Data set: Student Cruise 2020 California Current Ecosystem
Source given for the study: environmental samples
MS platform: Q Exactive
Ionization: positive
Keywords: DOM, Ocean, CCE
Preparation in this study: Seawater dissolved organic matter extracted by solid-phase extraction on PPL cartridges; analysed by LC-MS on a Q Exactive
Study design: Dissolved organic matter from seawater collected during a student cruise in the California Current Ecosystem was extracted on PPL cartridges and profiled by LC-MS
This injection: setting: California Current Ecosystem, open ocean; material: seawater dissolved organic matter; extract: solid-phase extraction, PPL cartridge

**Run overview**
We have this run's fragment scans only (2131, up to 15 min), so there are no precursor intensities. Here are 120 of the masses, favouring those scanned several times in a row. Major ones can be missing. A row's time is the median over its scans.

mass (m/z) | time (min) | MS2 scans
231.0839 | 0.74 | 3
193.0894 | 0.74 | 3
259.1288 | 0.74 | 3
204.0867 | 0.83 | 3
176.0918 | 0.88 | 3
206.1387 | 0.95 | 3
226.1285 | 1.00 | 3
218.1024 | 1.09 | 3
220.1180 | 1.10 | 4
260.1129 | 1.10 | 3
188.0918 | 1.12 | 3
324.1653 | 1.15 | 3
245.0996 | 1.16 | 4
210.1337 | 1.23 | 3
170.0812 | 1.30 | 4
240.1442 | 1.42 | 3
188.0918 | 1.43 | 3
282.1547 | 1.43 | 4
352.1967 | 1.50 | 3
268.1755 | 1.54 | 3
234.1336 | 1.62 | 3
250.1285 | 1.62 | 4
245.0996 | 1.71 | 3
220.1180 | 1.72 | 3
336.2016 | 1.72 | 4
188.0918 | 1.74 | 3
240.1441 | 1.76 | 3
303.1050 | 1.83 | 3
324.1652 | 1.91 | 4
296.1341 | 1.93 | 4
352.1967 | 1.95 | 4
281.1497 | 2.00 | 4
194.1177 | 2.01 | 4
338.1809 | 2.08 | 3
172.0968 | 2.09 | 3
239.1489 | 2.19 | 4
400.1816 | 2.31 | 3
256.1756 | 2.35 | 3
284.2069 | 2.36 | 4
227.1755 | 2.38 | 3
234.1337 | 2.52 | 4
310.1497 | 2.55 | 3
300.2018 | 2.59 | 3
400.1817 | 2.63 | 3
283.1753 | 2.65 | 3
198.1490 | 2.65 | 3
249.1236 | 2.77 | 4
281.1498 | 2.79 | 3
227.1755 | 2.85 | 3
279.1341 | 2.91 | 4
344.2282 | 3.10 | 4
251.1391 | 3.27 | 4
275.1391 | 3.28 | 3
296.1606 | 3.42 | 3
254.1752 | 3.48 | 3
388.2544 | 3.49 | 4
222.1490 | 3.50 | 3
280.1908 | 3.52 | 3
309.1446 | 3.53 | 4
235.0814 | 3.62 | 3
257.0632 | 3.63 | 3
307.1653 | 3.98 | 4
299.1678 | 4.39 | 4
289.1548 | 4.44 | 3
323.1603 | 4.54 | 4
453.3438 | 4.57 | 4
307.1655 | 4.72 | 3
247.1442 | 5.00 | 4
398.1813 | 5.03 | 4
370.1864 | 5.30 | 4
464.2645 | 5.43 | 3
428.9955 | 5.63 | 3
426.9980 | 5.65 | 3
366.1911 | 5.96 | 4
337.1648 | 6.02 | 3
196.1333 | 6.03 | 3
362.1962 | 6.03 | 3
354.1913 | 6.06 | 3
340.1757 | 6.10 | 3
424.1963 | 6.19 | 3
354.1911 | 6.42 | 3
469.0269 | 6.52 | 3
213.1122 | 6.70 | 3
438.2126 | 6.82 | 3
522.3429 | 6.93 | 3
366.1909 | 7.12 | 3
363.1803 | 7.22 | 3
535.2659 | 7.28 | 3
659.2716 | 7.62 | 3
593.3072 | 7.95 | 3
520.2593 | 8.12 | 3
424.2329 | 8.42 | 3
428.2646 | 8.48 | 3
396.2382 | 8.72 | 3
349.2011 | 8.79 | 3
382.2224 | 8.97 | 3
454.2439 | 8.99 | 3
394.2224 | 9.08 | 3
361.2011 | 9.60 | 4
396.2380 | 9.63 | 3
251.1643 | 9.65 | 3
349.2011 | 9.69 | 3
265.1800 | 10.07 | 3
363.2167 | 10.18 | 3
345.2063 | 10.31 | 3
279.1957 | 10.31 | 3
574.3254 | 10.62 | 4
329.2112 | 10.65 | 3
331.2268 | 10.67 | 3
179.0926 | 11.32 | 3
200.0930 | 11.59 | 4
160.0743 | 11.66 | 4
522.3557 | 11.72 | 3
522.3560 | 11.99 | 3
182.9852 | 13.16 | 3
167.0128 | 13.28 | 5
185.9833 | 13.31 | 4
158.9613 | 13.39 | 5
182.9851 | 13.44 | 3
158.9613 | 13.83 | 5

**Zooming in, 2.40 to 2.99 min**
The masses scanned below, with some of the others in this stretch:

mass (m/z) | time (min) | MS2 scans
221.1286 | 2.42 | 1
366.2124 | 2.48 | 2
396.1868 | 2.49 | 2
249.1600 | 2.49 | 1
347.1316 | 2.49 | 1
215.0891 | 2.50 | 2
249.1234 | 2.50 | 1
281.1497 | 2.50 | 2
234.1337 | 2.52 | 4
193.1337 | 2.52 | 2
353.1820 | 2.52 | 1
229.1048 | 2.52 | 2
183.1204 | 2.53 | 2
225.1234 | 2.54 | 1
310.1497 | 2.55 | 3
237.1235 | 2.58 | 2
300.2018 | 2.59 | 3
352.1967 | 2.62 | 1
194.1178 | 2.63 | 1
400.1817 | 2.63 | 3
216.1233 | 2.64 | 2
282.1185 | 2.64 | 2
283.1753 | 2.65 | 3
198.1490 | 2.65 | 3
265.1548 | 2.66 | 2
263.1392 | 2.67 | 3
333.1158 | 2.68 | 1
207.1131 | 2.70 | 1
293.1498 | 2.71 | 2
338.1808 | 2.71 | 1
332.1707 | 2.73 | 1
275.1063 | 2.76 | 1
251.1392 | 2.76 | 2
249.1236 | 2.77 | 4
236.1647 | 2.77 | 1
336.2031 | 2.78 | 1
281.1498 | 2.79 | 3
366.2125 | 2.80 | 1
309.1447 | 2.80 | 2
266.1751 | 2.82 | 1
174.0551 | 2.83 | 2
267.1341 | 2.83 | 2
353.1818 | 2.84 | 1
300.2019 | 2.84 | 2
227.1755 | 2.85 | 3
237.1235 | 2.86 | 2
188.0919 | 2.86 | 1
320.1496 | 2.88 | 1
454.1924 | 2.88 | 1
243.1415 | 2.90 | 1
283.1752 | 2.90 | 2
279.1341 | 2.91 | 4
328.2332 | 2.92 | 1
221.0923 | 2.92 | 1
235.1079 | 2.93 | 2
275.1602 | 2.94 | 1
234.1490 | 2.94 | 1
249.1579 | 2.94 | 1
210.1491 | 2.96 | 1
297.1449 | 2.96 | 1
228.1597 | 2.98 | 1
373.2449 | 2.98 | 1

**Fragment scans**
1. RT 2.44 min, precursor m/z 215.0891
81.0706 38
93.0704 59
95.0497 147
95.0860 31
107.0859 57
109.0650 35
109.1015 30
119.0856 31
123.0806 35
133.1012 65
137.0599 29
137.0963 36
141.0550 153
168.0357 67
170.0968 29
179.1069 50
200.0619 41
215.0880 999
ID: Small ions: 141.0550 C7H9O3+. No confident formula. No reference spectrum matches.

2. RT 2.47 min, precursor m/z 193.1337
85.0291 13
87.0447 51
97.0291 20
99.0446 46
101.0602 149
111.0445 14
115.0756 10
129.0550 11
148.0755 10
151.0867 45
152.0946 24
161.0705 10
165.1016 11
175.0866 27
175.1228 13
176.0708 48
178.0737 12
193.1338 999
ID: Ion formula probably C11H17N2O+.

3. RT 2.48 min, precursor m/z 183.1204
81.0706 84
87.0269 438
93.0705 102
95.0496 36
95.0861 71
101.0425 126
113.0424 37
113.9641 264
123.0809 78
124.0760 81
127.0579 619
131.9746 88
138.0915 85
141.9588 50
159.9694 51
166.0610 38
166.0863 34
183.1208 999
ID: Ion formula probably C11H19S+. (p = 0.76).
Fragment ions:
183.1208 precursor
127.0579 C7H11S+ loss of C4H8
113.0424 C6H9S+ loss of C5H10
101.0425 C5H9S+ loss of C6H10
95.0861 C7H11+ loss of C4H8S
93.0705 C7H9+ loss of C4H10S
87.0269 C4H7S+ loss of C7H12
81.0706 C6H9+

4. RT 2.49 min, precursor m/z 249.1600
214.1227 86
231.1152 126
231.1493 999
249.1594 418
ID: C14H21N2O2+; most likely C14H20N2O2 as [M+H]+. No structure assigned. (p = 0.73).
Fragment ions:
249.1594 precursor
231.1493 C14H19N2O+ loss of H2O
214.1227 C14H16NO+ loss of H2O + NH3

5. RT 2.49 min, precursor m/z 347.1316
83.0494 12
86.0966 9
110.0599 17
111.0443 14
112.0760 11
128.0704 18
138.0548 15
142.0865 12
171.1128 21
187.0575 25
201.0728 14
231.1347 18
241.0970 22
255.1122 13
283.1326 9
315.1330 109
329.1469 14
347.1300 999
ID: Small ions: 142.0865 C7H12NO2+, 112.0760 C6H10NO+, 111.0443 C6H7O2+, 86.0966 C5H12N+, 83.0494 C5H7O+. No confident formula. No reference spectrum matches.

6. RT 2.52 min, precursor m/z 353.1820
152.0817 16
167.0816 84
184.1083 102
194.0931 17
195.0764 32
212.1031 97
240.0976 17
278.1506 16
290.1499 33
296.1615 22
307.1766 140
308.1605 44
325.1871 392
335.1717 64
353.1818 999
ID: The ion is C16H25N4O5+. (p = 1.00).
Fragment ions:
353.1818 precursor
335.1717 C16H23N4O4+ loss of H2O
325.1871 C15H25N4O4+ loss of CO
307.1766 C15H23N4O3+ loss of CH2O2
296.1615 C14H22N3O4+ loss of C2H3NO
278.1506 C14H20N3O3+ loss of C2H5NO2
212.1031 C9H14N3O3+
195.0764 C9H11N2O3+
194.0931 C9H12N3O2+
184.1083 C8H14N3O2+
167.0816 C8H11N2O2+
152.0817 C7H10N3O+

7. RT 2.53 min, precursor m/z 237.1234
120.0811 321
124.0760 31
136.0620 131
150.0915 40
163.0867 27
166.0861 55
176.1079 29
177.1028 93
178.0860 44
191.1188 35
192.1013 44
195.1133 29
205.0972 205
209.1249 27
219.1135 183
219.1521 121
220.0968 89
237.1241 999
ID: C12H17N2O3+; most likely C12H16N2O3 as [M+H]+. No structure assigned. (p = 0.83).
Fragment ions:
237.1241 precursor
220.0968 C12H14NO3+ loss of NH3
219.1135 C12H15N2O2+ loss of H2O
205.0972 C11H13N2O2+ loss of CH4O
195.1133 C10H15N2O2+ loss of C2H2O
191.1188 C11H15N2O+ loss of CH2O2
178.0860 C10H12NO2+ loss of C2H5NO
177.1028 C10H13N2O+ loss of C2H4O2
176.1079 C11H14NO+ loss of CH3NO2
166.0861 C9H12NO2+ loss of C3H5NO
163.0867 C9H11N2O+ loss of C3H6O2
150.0915 C9H12NO+ loss of C3H5NO2
124.0760 C7H10NO+
120.0811 C8H10N+

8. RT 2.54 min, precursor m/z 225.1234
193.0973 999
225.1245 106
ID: C11H17N2O3+; most likely C11H16N2O3 as [M+H]+. No structure assigned. (p = 0.91).
Fragment ions:
225.1245 precursor
193.0973 C10H13N2O2+ loss of CH4O

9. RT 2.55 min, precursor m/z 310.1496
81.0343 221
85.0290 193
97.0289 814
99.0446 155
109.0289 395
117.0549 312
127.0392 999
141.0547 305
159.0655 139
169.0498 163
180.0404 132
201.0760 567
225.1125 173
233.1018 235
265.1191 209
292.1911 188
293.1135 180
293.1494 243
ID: C12H24NO8+; most likely C12H20O8 as [M+NH4]+. No structure assigned. (p = 0.90).
Fragment ions:
201.0760 C9H13O5+
169.0498 C8H9O4+
159.0655 C7H11O4+
141.0547 C7H9O3+
127.0392 C6H7O3+
117.0549 C5H9O3+
109.0289 C6H5O2+
99.0446 C5H7O2+
97.0289 C5H5O2+
85.0290 C4H5O2+
81.0343 C5H5O+

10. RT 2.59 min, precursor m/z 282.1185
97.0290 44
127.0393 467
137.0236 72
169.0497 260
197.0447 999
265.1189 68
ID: C10H20NO8+; most likely C10H16O8 as [M+NH4]+. No structure assigned. (p = 0.88).
Fragment ions:
197.0447 C9H9O5+
169.0497 C8H9O4+
137.0236 C7H5O3+
127.0393 C6H7O3+
97.0290 C5H5O2+

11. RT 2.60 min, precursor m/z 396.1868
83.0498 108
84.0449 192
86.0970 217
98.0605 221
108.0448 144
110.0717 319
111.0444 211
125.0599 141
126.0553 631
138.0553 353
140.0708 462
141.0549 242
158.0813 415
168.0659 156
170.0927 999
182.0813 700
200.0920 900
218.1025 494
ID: C16H30NO10+; most likely C16H29NO10 as [M+H]+. No structure assigned. (p = 0.92). Class: Organooxygen compounds.
Fragment ions:
218.1025 C9H16NO5+
200.0920 C9H14NO4+
182.0813 C9H12NO3+
168.0659 C8H10NO3+
158.0813 C7H12NO3+
141.0549 C7H9O3+
140.0708 C7H10NO2+
138.0553 C7H8NO2+
126.0553 C6H8NO2+
125.0599 C7H9O2+
111.0444 C6H7O2+
108.0448 C6H6NO+
98.0605 C5H8NO+
86.0970 C5H12N+
84.0449 C4H6NO+
83.0498 C5H7O+

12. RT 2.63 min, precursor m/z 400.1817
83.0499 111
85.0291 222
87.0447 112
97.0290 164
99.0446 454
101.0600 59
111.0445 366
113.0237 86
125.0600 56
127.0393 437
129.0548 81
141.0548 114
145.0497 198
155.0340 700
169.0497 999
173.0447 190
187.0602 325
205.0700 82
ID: C15H30NO11+; most likely C15H26O11 as [M+NH4]+. No structure assigned. (p = 0.96). Class: Organooxygen compounds.
Fragment ions:
187.0602 C8H11O5+
173.0447 C7H9O5+
169.0497 C8H9O4+
155.0340 C7H7O4+
145.0497 C6H9O4+
141.0548 C7H9O3+
129.0548 C6H9O3+
127.0393 C6H7O3+
125.0600 C7H9O2+
113.0237 C5H5O3+
111.0445 C6H7O2+
101.0600 C5H9O2+
99.0446 C5H7O2+
97.0290 C5H5O2+
87.0447 C4H7O2+
85.0291 C4H5O2+
83.0499 C5H7O+

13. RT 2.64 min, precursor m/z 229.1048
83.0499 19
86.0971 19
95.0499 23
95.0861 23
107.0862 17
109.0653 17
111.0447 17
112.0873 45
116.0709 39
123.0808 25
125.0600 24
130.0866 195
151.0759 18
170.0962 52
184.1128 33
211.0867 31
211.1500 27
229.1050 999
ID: Ion formula probably C9H18NaO5+. This scan alone may not settle the call.

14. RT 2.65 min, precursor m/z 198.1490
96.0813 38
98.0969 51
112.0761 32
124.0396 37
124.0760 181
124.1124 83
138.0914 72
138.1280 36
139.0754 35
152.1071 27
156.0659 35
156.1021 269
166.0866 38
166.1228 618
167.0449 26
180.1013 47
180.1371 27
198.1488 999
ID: The ion is C11H20NO2+. (p = 1.00).
Fragment ions:
198.1488 precursor
166.1228 C10H16NO+ loss of CH4O
156.1021 C8H14NO2+ loss of C3H6
152.1071 C9H14NO+ loss of C2H6O
139.0754 C8H11O2+ loss of C3H9N
138.1280 C9H16N+ loss of C2H4O2
138.0914 C8H12NO+ loss of C3H8O
124.1124 C8H14N+ loss of C3H6O2
124.0760 C7H10NO+ loss of C4H10O
112.0761 C6H10NO+ loss of C5H10O
98.0969 C6H12N+
96.0813 C6H10N+

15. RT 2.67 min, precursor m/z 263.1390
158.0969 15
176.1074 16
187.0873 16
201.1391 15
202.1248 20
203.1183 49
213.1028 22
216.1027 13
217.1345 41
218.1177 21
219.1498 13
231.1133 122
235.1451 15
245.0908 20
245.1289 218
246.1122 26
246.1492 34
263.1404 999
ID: The ion is C14H19N2O3+. (p = 0.98).
Fragment ions:
263.1404 precursor
245.1289 C14H17N2O2+ loss of H2O
235.1451 C13H19N2O2+ loss of CO
231.1133 C13H15N2O2+ loss of CH4O
219.1498 C13H19N2O+ loss of CO2
218.1177 C13H16NO2+ loss of CH3NO
217.1345 C13H17N2O+ loss of CH2O2
216.1027 C13H14NO2+ loss of CH5NO
213.1028 C13H13N2O+
203.1183 C12H15N2O+ loss of C2H4O2
201.1391 C13H17N2+ loss of CH2O3
187.0873 C11H11N2O+ loss of C3H8O2
176.1074 C11H14NO+ loss of C3H5NO2
158.0969 C11H12N+

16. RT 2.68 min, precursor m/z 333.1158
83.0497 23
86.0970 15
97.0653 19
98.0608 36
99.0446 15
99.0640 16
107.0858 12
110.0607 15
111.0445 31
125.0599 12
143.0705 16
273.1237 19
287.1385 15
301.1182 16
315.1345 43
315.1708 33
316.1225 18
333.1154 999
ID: Small ions: 143.0705 C7H11O3+, 125.0599 C7H9O2+, 111.0445 C6H7O2+, 110.0607 C6H8NO+, 107.0858 C8H11+, 99.0446 C5H7O2+, 98.0608 C5H8NO+, 97.0653 C6H9O+, 86.0970 C5H12N+, 83.0497 C5H7O+. Possible markers: 86.0970 (leucine or isoleucine immonium). No confident formula. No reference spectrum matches.

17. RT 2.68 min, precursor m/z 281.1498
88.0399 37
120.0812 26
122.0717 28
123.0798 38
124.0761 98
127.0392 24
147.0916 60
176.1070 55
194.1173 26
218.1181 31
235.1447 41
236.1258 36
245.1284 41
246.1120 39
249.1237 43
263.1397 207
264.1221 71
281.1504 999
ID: The ion is C14H21N2O4+. (p = 0.96).
Fragment ions:
281.1504 precursor
263.1397 C14H19N2O3+ loss of H2O
249.1237 C13H17N2O3+ loss of CH4O
245.1284 C14H17N2O2+ loss of 2 H2O
235.1447 C13H19N2O2+ loss of CH2O2
218.1181 C13H16NO2+ loss of CH5NO2
194.1173 C11H16NO2+ loss of C3H5NO2
176.1070 C11H14NO+
147.0916 C9H11N2+
127.0392 C6H7O3+
124.0761 C7H10NO+
120.0812 C8H10N+
88.0399 C3H6NO2+

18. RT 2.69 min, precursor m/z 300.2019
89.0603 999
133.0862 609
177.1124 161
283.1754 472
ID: Best structure, with high confidence: Hexaethylene glycol, OCCOCCOCCOCCOCCOCCO (C12H26O7, [M+NH4]+). (p = 0.95). Class: Organooxygen compounds.
Chance of each structure for C12H26O7 [M+NH4]+:
Hexaethylene glycol, OCCOCCOCCOCCOCCOCCO 95%
something else 5%
Fragment ions:
283.1754 C12H27O7+ loss of NH3
89.0603 C4H9O2+ (*CCOCCO)

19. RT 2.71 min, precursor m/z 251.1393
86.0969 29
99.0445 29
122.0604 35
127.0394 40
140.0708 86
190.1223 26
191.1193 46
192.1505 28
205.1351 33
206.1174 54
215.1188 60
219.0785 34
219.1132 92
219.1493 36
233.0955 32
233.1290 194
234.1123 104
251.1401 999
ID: The ion is C13H19N2O3+. (p = 1.00).
Fragment ions:
251.1401 precursor
233.1290 C13H17N2O2+ loss of H2O
219.1132 C12H15N2O2+ loss of CH4O
215.1188 C13H15N2O+ loss of 2 H2O
206.1174 C12H16NO2+ loss of CH3NO
205.1351 C12H17N2O+ loss of CH2O2
191.1193 C11H15N2O+ loss of C2H4O2
140.0708 C7H10NO2+
127.0394 C6H7O3+
122.0604 C7H8NO+
99.0445 C5H7O2+
86.0969 C5H12N+

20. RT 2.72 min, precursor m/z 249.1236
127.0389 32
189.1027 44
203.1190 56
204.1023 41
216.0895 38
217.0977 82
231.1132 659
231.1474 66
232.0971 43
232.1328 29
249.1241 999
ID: The ion is C13H17N2O3+. (p = 1.00).
Fragment ions:
249.1241 precursor
232.0971 C13H14NO3+ loss of NH3
231.1132 C13H15N2O2+ loss of H2O
217.0977 C12H13N2O2+ loss of CH4O
204.1023 C12H14NO2+ loss of CH3NO
203.1190 C12H15N2O+ loss of CH2O2
189.1027 C11H13N2O+ loss of C2H4O2
127.0389 C6H7O3+

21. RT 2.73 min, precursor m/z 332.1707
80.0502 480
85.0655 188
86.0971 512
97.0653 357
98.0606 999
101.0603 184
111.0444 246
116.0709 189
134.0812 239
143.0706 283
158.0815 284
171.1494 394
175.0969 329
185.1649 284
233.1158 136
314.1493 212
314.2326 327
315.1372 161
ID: C15H26NO7+; most likely C15H25NO7 as [M+H]+. No structure assigned. This scan alone may not settle the call. (p = 0.74).
Fragment ions:
175.0969 C8H15O4+
158.0815 C7H12NO3+
143.0706 C7H11O3+
134.0812 C5H12NO3+
116.0709 C5H10NO2+
111.0444 C6H7O2+
101.0603 C5H9O2+
98.0606 C5H8NO+
97.0653 C6H9O+
86.0971 C5H12N+
85.0655 C5H9O+
80.0502 C5H6N+

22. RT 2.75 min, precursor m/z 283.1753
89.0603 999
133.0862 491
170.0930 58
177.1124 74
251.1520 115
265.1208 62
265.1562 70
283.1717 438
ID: Elutes with scan 18, and together they fit one molecule, C12H26O7, as [M+NH4]+ there and [M+H]+ here. [M+H]+ of C12H26O7, probably Hexaethylene glycol, OCCOCCOCCOCCOCCOCCO. (p = 0.81). Class: Organooxygen compounds.
Chance of each structure for C12H26O7 [M+H]+:
Hexaethylene glycol, OCCOCCOCCOCCOCCOCCO 81%
something else 19%
Fragment ions:
177.1124 C8H17O4+ (*CCOCCOCCOCCO)
89.0603 C4H9O2+ (*CCOCCO)

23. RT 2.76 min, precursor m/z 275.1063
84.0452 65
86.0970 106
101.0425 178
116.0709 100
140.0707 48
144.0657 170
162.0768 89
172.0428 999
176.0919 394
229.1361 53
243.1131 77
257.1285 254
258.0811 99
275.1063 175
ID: Ion formula probably C11H19N2O4S+. (p = 0.63).
Fragment ions:
275.1063 precursor
258.0811 C11H16NO4S+ loss of NH3
176.0919 C7H14NO4+ loss of C4H5NS
172.0428 C7H10NO2S+
162.0768 C6H12NO4+
144.0657 C6H10NO3+
140.0707 C7H10NO2+
116.0709 C5H10NO2+
101.0425 C5H9S+
86.0970 C5H12N+
84.0452 C4H6NO+

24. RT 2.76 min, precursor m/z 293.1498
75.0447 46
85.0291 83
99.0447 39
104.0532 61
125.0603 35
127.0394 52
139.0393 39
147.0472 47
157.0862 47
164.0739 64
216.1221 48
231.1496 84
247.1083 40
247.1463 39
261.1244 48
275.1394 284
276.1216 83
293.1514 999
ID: Ion formula probably C15H21N2O4+. (p = 0.72).
Fragment ions:
293.1514 precursor
275.1394 C15H19N2O3+ loss of H2O
261.1244 C14H17N2O3+ loss of CH4O
247.1083 C13H15N2O3+ loss of C2H6O
231.1496 C14H19N2O+ loss of CH2O3
157.0862 C8H13O3+
139.0393 C7H7O3+
127.0394 C6H7O3+
125.0603 C7H9O2+
99.0447 C5H7O2+
85.0291 C4H5O2+
75.0447 C3H7O2+

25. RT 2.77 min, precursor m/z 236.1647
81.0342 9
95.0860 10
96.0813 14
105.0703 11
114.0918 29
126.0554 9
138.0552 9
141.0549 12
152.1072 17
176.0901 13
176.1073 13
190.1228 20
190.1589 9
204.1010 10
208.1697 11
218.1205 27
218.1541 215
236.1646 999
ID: The ion is C14H22NO2+. (p = 1.00).
Fragment ions:
236.1646 precursor
218.1541 C14H20NO+ loss of H2O
208.1697 C13H22NO+ loss of CO
190.1589 C13H20N+ loss of CH2O2
190.1228 C12H16NO+ loss of C2H6O
176.1073 C11H14NO+ loss of C3H8O
152.1072 C9H14NO+ loss of C5H8O
138.0552 C7H8NO2+ loss of C7H14
126.0554 C6H8NO2+
114.0918 C6H12NO+
105.0703 C8H9+
96.0813 C6H10N+
95.0860 C7H11+
81.0342 C5H5O+

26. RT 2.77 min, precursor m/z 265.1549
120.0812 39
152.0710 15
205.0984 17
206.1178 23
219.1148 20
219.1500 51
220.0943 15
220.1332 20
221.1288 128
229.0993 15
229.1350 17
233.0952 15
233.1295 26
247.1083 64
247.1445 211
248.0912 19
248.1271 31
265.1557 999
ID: The ion is C14H21N2O3+. (p = 0.99).
Fragment ions:
265.1557 precursor
247.1445 C14H19N2O2+ loss of H2O
233.1295 C13H17N2O2+ loss of CH4O
229.1350 C14H17N2O+ loss of 2 H2O
221.1288 C12H17N2O2+ loss of C2H4O
220.1332 C13H18NO2+ loss of CH3NO
219.1500 C13H19N2O+ loss of CH2O2
206.1178 C12H16NO2+ loss of C2H5NO
205.0984 C11H13N2O2+ loss of C3H8O
152.0710 C8H10NO2+
120.0812 C8H10N+

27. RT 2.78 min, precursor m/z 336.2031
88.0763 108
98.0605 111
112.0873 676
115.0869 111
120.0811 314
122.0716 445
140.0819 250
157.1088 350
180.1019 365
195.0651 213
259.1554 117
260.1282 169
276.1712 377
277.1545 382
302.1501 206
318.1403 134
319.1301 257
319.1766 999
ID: C16H26N5O3+; most likely C16H25N5O3 as [M+H]+. No structure assigned. (p = 0.94). Class: Carboxylic acids and derivatives.
Fragment ions:
319.1766 C16H23N4O3+ loss of NH3
277.1545 C13H19N5O2+•
276.1712 C15H22N3O2+ loss of CH4N2O
259.1554 C14H19N4O+ loss of C2H7NO2
195.0651 C8H9N3O3+•
180.1019 C10H14NO2+
157.1088 C6H13N4O+
140.0819 C6H10N3O+
122.0716 C6H8N3+
120.0811 C8H10N+
115.0869 C5H11N2O+
112.0873 C5H10N3+
98.0605 C5H8NO+
88.0763 C4H10NO+

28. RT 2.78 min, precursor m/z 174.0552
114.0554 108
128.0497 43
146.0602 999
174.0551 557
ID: The ion is C10H8NO2+. (p = 1.00).
Fragment ions:
174.0551 precursor
146.0602 C9H8NO+ loss of CO
128.0497 C9H6N+ loss of CH2O2

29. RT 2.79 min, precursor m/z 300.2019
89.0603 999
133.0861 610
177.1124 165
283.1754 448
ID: Best structure, with high confidence: Hexaethylene glycol, OCCOCCOCCOCCOCCOCCO (C12H26O7, [M+NH4]+). (p = 0.95). Class: Organooxygen compounds.
Chance of each structure for C12H26O7 [M+NH4]+:
Hexaethylene glycol, OCCOCCOCCOCCOCCOCCO 95%
something else 5%
Fragment ions:
283.1754 C12H27O7+ loss of NH3
89.0603 C4H9O2+ (*CCOCCO)

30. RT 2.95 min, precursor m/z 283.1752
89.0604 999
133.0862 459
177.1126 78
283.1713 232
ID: Elutes with scan 29, and the two masses fit one molecule, C12H26O7, as [M+NH4]+ there and [M+H]+ here. Hexaethylene glycol, C12H26O7, [M+H]+, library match (level 2). SMILES OCCOCCOCCOCCOCCOCCO.
Fragment ions:
177.1126 C8H17O4+ (*CCOCCOCCOCCO)
89.0604 C4H9O2+ (*CCOCCO)

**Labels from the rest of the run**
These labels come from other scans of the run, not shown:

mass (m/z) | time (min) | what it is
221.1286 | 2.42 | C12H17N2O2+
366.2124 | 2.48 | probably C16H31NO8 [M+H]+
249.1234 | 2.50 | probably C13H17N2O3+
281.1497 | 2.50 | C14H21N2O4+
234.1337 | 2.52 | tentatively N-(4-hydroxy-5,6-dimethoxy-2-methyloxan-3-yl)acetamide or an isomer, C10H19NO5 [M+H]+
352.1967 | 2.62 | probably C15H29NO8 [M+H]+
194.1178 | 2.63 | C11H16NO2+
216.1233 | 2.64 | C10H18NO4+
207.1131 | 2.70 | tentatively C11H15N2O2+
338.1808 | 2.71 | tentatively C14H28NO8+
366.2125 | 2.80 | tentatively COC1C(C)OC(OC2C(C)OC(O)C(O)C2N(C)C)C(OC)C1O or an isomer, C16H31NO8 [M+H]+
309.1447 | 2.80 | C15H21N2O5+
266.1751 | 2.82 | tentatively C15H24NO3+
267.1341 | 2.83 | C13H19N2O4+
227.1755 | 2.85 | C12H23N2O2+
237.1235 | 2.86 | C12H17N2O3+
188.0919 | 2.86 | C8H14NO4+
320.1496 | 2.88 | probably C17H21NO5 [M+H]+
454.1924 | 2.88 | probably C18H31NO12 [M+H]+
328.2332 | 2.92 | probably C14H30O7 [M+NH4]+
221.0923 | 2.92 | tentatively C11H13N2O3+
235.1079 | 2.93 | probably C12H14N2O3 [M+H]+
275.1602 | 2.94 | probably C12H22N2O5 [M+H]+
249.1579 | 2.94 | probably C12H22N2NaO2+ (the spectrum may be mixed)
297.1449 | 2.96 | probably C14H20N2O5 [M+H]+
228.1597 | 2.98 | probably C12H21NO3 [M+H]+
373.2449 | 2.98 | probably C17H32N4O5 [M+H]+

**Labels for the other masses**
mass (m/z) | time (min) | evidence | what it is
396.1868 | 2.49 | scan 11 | probably C16H29NO10 [M+H]+
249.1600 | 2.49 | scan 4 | probably C14H20N2O2 [M+H]+
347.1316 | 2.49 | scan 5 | unlabelled
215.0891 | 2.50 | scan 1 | unlabelled
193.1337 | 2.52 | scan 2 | tentatively C11H17N2O+
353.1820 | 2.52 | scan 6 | C16H25N4O5+
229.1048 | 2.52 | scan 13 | tentatively C9H18NaO5+
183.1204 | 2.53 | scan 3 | tentatively C11H19S+
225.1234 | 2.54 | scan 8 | probably C11H16N2O3 [M+H]+
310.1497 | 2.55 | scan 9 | probably C12H20O8 [M+NH4]+
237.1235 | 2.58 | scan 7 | probably C12H16N2O3 [M+H]+
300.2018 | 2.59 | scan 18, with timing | probably [M+NH4]+ of the molecule that gives 283.1753 (likely Hexaethylene glycol), usually a lab contaminant
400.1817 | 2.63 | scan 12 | probably C15H26O11 [M+NH4]+
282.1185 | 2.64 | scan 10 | probably C10H16O8 [M+NH4]+
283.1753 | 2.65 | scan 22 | likely Hexaethylene glycol, C12H26O7 [M+H]+, usually a lab contaminant
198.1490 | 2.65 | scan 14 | C11H20NO2+
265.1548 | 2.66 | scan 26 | C14H21N2O3+
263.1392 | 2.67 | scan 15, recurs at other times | C14H19N2O3+ (perhaps background, or a peak's tail)
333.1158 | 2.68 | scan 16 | unlabelled
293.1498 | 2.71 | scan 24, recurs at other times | tentatively C15H21N2O4+ (perhaps background, or a peak's tail)
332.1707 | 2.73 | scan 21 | probably C15H25NO7 [M+H]+
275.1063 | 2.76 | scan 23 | tentatively C11H19N2O4S+
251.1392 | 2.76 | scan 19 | C13H19N2O3+
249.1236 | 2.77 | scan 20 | C13H17N2O3+
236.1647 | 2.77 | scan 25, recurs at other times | C14H22NO2+ (perhaps background, or a peak's tail)
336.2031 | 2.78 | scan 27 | probably C16H25N5O3 [M+H]+
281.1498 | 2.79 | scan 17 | C14H21N2O4+
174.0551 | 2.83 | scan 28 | C10H8NO2+
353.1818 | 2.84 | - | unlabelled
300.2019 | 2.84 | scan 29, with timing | probably [M+NH4]+ of the molecule that gives 283.1752 (putatively Hexaethylene glycol), usually a lab contaminant
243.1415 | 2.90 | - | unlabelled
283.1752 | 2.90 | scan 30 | putatively Hexaethylene glycol, C12H26O7 [M+H]+, usually a lab contaminant
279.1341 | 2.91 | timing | probably [M+H-H2O]+ of the molecule that gives 297.1449 (C14H20N2O5)
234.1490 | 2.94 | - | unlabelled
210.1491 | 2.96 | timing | probably [M+H-H2O]+ of the molecule that gives 228.1597 (C12H21NO3)

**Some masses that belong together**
- At 2.65 min, 2 masses probably come from one molecule, likely Hexaethylene glycol (C12H26O7), usually a lab contaminant: 283.1753 [M+H]+ and 300.2018 [M+NH4]+.
- At 2.90 min, 2 masses probably come from one molecule, putatively Hexaethylene glycol (C12H26O7), usually a lab contaminant: 283.1752 [M+H]+ and 300.2019 [M+NH4]+.
- At 2.96 min, 2 masses probably come from one molecule, C14H20N2O5: 297.1449 [M+H]+ and 279.1341 [M+H-H2O]+.
- At 2.98 min, 2 masses probably come from one molecule, C12H21NO3: 228.1597 [M+H]+ and 210.1491 [M+H-H2O]+.